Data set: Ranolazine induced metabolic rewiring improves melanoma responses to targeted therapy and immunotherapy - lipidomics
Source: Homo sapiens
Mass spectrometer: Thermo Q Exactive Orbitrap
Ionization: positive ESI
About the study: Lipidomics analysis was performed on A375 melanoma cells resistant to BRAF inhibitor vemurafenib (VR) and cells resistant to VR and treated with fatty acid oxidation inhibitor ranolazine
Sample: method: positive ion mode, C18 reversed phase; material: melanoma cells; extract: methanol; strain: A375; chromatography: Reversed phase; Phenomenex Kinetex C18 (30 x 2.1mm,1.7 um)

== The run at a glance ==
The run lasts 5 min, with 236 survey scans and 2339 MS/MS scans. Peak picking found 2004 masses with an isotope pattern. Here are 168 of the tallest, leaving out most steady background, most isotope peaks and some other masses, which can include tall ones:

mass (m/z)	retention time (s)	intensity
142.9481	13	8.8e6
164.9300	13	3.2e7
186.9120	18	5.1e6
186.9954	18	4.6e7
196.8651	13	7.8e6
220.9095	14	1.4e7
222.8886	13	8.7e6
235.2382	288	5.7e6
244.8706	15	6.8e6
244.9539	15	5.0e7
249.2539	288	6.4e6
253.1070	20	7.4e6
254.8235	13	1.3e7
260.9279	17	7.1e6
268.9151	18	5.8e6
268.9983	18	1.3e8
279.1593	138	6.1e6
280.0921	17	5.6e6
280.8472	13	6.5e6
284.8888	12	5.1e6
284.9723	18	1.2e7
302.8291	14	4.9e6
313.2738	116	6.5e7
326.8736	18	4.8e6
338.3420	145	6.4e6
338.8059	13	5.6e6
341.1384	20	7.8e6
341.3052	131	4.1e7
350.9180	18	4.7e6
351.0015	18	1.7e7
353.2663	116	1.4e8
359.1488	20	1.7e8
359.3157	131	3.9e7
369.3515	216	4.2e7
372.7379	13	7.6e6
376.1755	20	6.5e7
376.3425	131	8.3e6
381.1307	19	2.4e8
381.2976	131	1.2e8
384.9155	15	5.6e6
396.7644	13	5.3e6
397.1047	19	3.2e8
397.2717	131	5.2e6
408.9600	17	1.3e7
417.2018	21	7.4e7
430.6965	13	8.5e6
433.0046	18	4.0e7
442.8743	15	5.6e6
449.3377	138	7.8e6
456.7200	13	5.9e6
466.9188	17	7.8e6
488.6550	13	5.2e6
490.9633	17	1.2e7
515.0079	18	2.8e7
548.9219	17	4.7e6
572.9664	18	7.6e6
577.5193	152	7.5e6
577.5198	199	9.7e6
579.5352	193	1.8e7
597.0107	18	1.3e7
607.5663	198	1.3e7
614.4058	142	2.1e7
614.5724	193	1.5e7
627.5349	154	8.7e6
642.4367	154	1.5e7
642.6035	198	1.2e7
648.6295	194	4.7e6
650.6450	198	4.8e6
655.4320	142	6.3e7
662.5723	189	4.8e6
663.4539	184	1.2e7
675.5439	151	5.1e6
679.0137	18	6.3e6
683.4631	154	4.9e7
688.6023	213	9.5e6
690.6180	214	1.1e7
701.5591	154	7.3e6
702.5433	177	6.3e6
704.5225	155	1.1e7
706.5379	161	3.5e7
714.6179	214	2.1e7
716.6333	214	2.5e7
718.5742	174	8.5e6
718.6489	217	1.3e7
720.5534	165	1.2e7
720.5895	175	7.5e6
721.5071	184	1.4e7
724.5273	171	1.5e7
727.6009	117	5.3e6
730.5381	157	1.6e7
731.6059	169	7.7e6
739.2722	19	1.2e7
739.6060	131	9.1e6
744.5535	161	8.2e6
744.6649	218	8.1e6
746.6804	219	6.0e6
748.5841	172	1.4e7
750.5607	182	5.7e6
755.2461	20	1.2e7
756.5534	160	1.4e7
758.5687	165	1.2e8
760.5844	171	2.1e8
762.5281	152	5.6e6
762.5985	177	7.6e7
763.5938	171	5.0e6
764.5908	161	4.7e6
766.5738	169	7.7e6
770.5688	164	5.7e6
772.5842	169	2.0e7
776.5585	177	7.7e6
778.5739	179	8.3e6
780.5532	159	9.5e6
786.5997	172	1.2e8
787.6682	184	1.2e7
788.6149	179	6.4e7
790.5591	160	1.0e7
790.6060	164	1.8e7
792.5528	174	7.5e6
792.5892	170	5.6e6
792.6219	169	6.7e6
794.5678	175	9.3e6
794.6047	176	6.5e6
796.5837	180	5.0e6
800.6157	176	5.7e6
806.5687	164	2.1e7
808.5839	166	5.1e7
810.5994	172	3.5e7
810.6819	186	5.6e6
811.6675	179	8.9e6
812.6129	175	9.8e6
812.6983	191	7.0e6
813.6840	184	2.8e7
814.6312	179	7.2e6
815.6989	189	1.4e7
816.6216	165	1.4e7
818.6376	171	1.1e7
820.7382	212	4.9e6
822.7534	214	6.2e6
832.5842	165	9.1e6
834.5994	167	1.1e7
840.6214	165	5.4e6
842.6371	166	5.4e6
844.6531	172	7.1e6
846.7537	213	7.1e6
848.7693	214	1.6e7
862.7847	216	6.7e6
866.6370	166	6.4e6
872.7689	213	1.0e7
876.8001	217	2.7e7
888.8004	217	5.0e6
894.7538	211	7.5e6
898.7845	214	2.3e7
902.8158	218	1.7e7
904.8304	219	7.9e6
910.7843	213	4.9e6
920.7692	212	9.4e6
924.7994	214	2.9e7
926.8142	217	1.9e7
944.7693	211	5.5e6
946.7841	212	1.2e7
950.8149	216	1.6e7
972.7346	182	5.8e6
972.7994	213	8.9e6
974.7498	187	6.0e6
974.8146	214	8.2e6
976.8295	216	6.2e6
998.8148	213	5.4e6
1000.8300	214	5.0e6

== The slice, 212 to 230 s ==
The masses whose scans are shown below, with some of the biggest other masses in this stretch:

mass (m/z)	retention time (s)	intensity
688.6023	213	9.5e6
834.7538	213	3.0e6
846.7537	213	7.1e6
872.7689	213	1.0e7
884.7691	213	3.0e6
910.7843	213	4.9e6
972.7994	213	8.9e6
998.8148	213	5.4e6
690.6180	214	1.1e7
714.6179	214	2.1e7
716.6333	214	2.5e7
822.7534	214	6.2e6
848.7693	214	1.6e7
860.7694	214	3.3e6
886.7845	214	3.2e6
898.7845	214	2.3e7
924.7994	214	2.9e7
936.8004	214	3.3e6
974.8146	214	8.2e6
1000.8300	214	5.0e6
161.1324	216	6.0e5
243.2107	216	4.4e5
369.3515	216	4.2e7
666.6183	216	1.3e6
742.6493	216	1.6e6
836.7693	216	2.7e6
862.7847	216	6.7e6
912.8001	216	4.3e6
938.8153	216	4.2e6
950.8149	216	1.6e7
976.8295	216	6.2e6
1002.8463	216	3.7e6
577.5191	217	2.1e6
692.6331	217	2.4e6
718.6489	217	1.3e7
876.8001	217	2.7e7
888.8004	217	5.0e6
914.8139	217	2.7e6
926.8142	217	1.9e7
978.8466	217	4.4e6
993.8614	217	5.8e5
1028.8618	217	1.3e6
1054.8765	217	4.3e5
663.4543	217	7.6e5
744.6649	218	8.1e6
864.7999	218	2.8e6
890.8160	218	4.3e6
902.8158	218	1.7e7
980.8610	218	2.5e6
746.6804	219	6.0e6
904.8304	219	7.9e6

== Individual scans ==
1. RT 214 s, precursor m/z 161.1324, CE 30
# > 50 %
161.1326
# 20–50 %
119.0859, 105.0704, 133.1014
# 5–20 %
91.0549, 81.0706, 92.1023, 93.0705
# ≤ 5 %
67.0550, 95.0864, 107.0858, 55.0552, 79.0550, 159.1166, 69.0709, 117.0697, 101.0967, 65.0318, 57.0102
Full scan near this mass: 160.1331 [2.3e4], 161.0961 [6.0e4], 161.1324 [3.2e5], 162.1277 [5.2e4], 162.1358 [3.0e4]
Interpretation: Fragment formulas: 133.1014 C10H13+, 119.0859 C9H11+, 105.0704 C8H9+, 91.0549 C7H7+. The ion is C12H17+.

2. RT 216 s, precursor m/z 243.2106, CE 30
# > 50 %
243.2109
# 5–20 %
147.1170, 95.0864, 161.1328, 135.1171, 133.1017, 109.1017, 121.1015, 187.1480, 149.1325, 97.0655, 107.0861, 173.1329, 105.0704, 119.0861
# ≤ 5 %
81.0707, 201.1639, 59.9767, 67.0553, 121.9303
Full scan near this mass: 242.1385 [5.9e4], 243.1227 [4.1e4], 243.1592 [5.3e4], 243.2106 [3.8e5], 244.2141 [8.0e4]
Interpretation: Assigned ions: 161.1328 C12H17+, 147.1170 C11H15+, 135.1171 C10H15+, 95.0864 C7H11+. The ion is C18H27+.

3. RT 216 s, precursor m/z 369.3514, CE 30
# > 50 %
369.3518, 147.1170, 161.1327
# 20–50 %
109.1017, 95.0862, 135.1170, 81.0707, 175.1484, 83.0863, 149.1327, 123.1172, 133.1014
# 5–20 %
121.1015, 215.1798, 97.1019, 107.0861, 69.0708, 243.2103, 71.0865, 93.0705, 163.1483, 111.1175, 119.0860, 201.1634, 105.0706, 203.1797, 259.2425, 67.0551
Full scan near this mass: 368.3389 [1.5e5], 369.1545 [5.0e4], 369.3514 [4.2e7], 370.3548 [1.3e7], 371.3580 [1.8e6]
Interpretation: Peaks explained: 161.1327 C12H17+, 147.1170 C11H15+, 109.1017 C8H13+, 95.0862 C7H11+. The ion is C27H45+. Class: Steroids and steroid derivatives. Possibly formed in the source.

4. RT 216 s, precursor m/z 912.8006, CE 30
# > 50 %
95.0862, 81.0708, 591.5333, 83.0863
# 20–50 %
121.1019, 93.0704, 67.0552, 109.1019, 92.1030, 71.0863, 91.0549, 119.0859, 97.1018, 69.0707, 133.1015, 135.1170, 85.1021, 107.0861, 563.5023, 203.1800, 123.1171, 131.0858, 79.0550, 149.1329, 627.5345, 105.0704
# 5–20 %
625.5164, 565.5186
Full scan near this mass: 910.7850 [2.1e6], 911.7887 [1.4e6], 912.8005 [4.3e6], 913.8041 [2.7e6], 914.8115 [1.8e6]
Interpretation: The ion is C56H107NNaO6+. This ion alone may not settle the call.

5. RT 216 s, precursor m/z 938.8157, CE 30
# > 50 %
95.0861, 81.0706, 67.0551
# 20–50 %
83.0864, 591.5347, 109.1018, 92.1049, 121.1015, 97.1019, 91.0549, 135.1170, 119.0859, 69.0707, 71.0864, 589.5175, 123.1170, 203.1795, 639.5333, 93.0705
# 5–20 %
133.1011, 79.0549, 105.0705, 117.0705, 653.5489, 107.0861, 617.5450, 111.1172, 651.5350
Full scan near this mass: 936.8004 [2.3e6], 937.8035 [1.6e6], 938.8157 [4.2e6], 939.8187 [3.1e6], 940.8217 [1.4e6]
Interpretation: Fragments: 95.0861 C7H11+, 83.0864 C6H11+, 81.0706 C6H9+, 67.0551 C5H7+. Level 3: TG 57:6 | C60H104O6 | [M+NH4]+. Only the total of carbons and double bonds is known.

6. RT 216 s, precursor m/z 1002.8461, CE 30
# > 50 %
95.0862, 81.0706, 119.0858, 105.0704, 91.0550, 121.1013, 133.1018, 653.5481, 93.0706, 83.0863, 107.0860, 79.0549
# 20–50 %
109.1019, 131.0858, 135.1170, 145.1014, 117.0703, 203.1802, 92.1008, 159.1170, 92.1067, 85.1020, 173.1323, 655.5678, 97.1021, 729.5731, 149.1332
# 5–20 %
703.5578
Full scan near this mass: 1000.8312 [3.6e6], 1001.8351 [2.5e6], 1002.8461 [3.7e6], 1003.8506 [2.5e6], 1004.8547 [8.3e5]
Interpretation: Peaks explained: 121.1013 C9H13+, 119.0858 C9H11+, 105.0704 C8H9+, 95.0862 C7H11+, 91.0550 C7H7+, 81.0706 C6H9+. The ion is C65H112NO6+. Class: Glycerolipids.

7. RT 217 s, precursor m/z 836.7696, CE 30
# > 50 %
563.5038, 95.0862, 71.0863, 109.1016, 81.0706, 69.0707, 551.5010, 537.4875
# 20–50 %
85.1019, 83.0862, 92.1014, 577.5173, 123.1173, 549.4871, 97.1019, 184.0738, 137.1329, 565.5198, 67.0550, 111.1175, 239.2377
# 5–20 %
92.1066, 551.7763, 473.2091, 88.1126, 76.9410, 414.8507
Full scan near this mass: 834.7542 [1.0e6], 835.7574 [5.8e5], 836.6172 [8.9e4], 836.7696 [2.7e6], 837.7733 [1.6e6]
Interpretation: Assigned product ions: 563.5038 C36H67O4+, 95.0862 C7H11+, 71.0863 C5H11+. Level 4: C52H102NO6+.

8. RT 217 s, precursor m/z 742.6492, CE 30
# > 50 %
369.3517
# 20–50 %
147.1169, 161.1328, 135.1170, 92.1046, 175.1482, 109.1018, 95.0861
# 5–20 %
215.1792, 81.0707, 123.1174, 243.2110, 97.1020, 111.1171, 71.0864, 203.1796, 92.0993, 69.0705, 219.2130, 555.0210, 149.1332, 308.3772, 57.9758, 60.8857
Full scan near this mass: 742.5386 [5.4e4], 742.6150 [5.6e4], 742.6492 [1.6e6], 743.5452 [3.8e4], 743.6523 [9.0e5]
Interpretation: Fragments: 175.1482 C13H19+, 161.1328 C12H17+, 147.1169 C11H15+, 135.1170 C10H15+. Lipid: CE 24:6 (C51H80O2, [M+NH4]+). Double-bond position and branching are not determined.

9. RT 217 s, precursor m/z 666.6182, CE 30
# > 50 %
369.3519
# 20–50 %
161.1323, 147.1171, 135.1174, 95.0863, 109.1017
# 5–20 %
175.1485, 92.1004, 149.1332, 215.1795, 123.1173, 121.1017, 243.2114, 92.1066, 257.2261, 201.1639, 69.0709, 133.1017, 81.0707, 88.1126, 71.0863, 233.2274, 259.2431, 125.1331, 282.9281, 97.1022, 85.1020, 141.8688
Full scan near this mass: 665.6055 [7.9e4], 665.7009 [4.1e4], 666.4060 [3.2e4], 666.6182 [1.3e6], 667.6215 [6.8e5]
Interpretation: Assigned product ions: 369.3519 C27H45+, 175.1485 C13H19+, 147.1171 C11H15+, 135.1174 C10H15+, 109.1017 C8H13+, 95.0863 C7H11+. [M+NH4]+ of CE 18:2, C45H76O2 (rule-based lipid annotation). Double-bond position and branching are not determined.

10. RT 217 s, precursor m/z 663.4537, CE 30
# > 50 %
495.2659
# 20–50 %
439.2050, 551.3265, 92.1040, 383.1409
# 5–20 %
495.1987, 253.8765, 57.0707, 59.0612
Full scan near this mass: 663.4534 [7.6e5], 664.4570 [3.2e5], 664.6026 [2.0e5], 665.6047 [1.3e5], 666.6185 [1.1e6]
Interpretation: The ion is C42H64O4P+. This scan alone may not settle the call.

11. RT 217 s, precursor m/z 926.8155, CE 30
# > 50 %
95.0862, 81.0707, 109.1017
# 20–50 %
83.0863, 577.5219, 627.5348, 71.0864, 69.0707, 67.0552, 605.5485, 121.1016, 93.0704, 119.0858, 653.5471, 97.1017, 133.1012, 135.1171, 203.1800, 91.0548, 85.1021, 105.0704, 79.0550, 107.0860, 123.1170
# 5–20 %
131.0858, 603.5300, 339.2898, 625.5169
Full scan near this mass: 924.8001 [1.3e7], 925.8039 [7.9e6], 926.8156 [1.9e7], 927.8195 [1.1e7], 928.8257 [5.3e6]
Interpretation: The ion is C57H109NNaO6+. This ion alone may not settle the call.

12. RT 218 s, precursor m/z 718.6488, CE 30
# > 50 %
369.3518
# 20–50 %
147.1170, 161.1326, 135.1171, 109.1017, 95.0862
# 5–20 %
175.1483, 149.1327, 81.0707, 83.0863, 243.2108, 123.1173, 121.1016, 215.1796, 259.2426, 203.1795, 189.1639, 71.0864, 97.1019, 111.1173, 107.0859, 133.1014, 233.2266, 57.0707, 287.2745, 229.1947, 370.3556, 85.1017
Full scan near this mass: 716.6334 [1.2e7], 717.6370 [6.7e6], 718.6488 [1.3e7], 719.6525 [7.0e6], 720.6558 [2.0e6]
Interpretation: Assigned ions: 369.3518 C27H45+, 161.1326 C12H17+, 147.1170 C11H15+, 135.1171 C10H15+, 109.1017 C8H13+, 95.0862 C7H11+. Fragments are those of a cholesteryl ester. Mass fits CE 22:4, C49H80O2, as [M+NH4]+. Double-bond position and branching are not determined.

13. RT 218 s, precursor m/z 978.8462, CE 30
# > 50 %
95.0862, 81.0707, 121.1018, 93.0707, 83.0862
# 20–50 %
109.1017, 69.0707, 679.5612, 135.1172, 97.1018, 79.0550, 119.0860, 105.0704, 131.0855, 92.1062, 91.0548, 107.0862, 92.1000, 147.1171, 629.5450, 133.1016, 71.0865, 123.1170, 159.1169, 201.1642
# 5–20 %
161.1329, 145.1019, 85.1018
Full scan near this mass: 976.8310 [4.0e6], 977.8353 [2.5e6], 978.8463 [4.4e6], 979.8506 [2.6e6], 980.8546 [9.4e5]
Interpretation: Fragment formulas: 121.1018 C9H13+, 109.1017 C8H13+, 95.0862 C7H11+, 93.0707 C7H9+, 83.0862 C6H11+, 81.0707 C6H9+. Ion formula probably C63H112NO6+.

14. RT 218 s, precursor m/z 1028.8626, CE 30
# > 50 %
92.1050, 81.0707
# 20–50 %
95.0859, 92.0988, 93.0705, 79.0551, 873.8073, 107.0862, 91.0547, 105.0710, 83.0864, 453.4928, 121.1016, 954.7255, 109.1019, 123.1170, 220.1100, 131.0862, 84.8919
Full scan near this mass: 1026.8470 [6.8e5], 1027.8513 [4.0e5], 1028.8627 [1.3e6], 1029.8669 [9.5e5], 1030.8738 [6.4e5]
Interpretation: Ion formula probably C65H115NNaO6+. This ion alone may not settle the call.

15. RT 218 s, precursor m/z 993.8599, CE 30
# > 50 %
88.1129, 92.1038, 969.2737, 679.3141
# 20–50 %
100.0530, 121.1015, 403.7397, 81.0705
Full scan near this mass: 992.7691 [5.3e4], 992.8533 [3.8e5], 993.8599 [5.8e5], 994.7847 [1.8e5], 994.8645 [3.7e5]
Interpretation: The ion is C63H113N2O6+. This ion alone may not settle the call.

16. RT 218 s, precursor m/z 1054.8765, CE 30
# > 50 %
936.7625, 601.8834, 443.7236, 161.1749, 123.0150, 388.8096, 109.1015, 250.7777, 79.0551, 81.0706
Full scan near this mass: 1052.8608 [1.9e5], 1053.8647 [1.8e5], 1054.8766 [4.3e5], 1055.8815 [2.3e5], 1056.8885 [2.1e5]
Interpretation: Ion formula probably C67H117NNaO6+. This ion alone may not settle the call. Some main peaks are unassigned, so the spectrum may be mixed.

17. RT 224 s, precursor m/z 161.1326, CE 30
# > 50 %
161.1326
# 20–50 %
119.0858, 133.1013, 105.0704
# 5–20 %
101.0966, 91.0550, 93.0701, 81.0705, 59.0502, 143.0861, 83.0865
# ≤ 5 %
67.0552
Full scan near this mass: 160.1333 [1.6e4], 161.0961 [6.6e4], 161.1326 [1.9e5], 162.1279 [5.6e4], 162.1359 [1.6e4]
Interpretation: Elutes with scan 8, which has this ion among its fragments, so it may be a piece broken off in the ion source. Going by this scan only: The ion is C12H17+.

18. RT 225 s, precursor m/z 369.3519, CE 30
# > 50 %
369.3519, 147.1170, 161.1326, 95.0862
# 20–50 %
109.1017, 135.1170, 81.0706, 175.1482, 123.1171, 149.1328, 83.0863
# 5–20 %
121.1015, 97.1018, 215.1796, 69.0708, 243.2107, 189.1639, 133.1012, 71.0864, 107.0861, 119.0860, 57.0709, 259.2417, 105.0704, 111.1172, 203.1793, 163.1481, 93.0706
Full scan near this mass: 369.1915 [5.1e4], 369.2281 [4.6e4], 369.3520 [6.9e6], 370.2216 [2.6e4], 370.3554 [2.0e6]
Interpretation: Fragments: 161.1326 C12H17+, 147.1170 C11H15+, 135.1170 C10H15+, 109.1017 C8H13+, 95.0862 C7H11+, 81.0706 C6H9+. The ion is C27H45+. Possibly formed in the source.

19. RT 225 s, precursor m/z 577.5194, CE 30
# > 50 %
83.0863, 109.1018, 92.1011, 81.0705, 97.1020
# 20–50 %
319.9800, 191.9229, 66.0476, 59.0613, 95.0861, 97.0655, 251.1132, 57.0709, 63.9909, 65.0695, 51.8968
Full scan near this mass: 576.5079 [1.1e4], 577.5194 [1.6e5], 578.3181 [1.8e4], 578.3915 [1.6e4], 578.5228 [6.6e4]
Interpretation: Peaks explained: 109.1018 C8H13+, 83.0863 C6H11+. Ion formula probably C37H69O4+.

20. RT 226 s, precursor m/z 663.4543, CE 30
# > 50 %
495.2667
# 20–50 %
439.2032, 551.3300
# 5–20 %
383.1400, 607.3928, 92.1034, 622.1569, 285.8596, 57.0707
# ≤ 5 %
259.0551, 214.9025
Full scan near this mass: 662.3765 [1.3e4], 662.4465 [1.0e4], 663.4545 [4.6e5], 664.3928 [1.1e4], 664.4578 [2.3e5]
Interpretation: Assigned ions: 607.3928 C38H56O4P+, 551.3300 C34H48O4P+, 495.2667 C30H40O4P+. C42H63O4P, seen as [M+H]+. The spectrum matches Tris(2,4-di-tert-butylphenyl)phosphate, CC(C)(C)c1ccc(OP(=O)(Oc2ccc(C(C)(C)C)cc2C(C)(C)C)Oc2ccc(C(C)(C)C)cc2C(C)(C)C)c(C(C)(C)C)c1 (MSI level 2). Belongs to Organic phosphoric acids and derivatives.

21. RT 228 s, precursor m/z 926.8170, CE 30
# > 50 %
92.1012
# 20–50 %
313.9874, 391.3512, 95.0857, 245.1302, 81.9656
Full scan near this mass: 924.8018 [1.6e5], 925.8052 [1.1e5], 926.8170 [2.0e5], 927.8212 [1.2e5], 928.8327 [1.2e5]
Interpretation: Ion formula probably C59H108NO6+. Some main peaks are unassigned, so the spectrum may be mixed.

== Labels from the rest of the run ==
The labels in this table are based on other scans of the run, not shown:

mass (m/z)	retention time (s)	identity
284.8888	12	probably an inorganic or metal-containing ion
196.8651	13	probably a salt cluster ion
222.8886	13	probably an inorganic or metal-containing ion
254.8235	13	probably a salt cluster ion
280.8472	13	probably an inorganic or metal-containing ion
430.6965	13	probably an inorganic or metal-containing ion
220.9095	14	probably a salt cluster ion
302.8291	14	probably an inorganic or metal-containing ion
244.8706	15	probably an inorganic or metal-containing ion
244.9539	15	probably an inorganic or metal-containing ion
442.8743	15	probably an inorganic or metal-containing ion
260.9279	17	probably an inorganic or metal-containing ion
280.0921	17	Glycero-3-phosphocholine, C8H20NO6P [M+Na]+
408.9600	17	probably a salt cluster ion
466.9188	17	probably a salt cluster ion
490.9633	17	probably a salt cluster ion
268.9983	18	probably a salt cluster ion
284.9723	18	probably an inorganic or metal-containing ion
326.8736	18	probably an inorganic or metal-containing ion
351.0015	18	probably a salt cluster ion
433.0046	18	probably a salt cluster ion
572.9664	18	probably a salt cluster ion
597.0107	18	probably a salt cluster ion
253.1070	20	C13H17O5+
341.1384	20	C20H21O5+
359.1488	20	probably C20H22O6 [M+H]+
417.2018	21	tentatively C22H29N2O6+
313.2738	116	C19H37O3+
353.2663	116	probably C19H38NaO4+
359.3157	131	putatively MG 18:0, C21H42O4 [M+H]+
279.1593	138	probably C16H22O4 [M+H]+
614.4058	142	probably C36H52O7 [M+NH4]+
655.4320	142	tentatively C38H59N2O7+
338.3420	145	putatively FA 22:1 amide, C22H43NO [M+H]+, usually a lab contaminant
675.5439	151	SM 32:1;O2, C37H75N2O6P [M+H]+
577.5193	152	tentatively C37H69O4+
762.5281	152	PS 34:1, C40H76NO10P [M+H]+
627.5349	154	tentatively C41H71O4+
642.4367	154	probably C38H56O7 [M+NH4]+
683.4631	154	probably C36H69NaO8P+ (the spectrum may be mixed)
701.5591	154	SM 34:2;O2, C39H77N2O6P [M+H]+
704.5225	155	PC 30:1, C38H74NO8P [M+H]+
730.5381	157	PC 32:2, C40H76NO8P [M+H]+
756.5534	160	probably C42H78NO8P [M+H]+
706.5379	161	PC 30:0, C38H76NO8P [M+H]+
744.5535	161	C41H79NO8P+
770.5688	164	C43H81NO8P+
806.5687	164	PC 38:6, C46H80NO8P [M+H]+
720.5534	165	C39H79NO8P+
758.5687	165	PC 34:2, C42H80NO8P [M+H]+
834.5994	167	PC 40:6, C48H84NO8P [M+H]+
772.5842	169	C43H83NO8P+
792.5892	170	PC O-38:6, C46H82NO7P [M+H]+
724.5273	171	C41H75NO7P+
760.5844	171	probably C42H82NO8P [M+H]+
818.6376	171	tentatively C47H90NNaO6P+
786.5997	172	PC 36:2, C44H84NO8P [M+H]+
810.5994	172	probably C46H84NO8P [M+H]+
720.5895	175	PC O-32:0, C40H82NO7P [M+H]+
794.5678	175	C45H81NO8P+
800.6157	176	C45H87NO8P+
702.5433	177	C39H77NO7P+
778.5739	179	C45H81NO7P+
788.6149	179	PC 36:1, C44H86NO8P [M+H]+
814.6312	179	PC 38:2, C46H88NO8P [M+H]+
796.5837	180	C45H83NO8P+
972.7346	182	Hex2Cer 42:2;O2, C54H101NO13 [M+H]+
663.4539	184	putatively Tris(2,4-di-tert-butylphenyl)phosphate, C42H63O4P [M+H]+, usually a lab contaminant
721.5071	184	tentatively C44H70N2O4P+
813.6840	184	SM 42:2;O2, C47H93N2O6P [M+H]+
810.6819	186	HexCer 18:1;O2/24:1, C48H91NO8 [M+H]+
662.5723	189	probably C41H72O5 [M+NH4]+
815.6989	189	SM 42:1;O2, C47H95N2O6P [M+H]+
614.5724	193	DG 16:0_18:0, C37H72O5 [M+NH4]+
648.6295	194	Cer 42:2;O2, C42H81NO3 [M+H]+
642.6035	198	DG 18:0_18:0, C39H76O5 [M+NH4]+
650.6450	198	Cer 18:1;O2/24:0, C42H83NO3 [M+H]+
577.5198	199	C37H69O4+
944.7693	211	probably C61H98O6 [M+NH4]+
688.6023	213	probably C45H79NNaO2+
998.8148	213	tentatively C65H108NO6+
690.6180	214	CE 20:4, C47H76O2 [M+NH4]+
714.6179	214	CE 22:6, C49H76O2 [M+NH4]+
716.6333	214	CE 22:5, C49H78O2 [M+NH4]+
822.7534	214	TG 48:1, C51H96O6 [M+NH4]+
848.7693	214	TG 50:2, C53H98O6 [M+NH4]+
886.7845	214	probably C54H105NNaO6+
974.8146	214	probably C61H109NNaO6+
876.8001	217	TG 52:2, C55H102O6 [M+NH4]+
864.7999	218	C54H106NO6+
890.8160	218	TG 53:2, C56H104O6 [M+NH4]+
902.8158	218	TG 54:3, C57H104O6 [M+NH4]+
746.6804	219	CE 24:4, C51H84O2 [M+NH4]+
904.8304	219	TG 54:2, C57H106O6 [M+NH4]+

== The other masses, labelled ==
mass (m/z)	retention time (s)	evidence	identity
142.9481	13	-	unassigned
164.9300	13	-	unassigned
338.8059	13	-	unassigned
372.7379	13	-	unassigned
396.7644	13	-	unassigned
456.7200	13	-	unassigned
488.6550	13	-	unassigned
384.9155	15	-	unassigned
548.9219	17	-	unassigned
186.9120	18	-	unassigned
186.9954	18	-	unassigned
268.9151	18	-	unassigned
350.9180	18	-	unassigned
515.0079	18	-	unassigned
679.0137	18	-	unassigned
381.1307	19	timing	probably [M+Na]+ of the molecule that gives 359.1488 (C20H22O6)
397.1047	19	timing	probably [M+K]+ of the molecule that gives 359.1488 (C20H22O6)
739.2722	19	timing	probably [2M+Na]+ of the molecule that gives 359.1488 (C20H22O6)
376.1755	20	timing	probably [M+NH4]+ of the molecule that gives 359.1488 (C20H22O6)
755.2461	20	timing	probably [2M+K]+ of the molecule that gives 359.1488 (C20H22O6)
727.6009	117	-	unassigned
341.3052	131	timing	probably [M+H-H2O]+ of the molecule that gives 359.3157 (putatively MG 18:0)
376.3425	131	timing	probably [M+NH4]+ of the molecule that gives 359.3157 (putatively MG 18:0)
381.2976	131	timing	probably [M+Na]+ of the molecule that gives 359.3157 (putatively MG 18:0)
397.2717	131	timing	probably [M+K]+ of the molecule that gives 359.3157 (putatively MG 18:0)
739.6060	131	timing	probably [2M+Na]+ of the molecule that gives 359.3157 (putatively MG 18:0)
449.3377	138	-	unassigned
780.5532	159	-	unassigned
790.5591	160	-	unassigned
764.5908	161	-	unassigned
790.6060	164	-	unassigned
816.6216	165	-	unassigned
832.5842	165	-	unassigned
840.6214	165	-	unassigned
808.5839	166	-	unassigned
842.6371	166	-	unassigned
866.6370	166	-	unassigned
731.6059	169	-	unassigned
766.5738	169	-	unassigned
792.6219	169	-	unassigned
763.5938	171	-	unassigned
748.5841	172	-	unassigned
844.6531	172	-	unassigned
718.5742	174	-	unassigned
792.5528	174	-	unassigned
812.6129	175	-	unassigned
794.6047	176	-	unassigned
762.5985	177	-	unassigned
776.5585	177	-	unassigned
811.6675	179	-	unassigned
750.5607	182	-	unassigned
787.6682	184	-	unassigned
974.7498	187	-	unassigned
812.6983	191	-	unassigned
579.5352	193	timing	probably [M+H-H2O]+ of the molecule that gives 614.5724 (DG 16:0_18:0)
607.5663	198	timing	probably [M+H-H2O]+ of the molecule that gives 642.6035 (DG 18:0_18:0)
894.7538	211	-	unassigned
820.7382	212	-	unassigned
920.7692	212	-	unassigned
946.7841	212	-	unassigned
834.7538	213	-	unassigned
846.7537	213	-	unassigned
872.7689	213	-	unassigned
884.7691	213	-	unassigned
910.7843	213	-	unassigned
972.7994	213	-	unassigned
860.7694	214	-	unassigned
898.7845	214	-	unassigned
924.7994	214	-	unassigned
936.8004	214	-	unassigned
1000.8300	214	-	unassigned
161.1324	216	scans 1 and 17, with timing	C12H17+, probably an in-source fragment of the molecule that gives 742.6493 (CE 24:6)
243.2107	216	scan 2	C18H27+
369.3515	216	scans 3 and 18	C27H45+
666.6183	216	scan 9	CE 18:2, C45H76O2 [M+NH4]+
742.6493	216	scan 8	CE 24:6, C51H80O2 [M+NH4]+
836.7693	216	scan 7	C52H102NO6+
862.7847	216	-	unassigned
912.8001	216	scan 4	probably C56H107NNaO6+
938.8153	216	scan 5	TG 57:6, C60H104O6 [M+NH4]+
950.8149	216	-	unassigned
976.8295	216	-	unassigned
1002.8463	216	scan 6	C65H112NO6+
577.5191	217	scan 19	tentatively C37H69O4+
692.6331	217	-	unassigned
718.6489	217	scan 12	CE 22:4, C49H80O2 [M+NH4]+
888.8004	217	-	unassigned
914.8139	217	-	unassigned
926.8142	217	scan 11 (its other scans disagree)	probably C57H109NNaO6+
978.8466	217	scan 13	tentatively C63H112NO6+
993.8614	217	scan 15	probably C63H113N2O6+
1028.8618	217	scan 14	tentatively C65H115NNaO6+
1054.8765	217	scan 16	tentatively C67H117NNaO6+ (the spectrum may be mixed)
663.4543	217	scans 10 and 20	putatively Tris(2,4-di-tert-butylphenyl)phosphate, C42H63O4P [M+H]+, usually a lab contaminant
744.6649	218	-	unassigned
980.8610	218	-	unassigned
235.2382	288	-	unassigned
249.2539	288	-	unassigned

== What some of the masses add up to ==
- At 20 s, 6 masses probably come from one molecule, C20H22O6: 359.1488 [M+H]+, 381.1307 [M+Na]+, 376.1755 [M+NH4]+, 397.1047 [M+K]+, 739.2722 [2M+Na]+ and 755.2461 [2M+K]+.
- At 131 s, 6 masses probably come from one molecule, putatively MG 18:0 (C21H42O4): 359.3157 [M+H]+, 381.2976 [M+Na]+, 376.3425 [M+NH4]+, 397.2717 [M+K]+, 341.3052 [M+H-H2O]+ and 739.6060 [2M+Na]+.
- At 193 s, 2 masses probably come from one molecule, DG 16:0_18:0 (C37H72O5): 614.5724 [M+NH4]+ and 579.5352 [M+H-H2O]+.
- At 198 s, 2 masses probably come from one molecule, DG 18:0_18:0 (C39H76O5): 642.6035 [M+NH4]+ and 607.5663 [M+H-H2O]+.
- At 216 s, 2 masses probably come from one molecule, CE 24:6 (C51H80O2): 742.6493 [M+NH4]+ and 161.1324 fragment.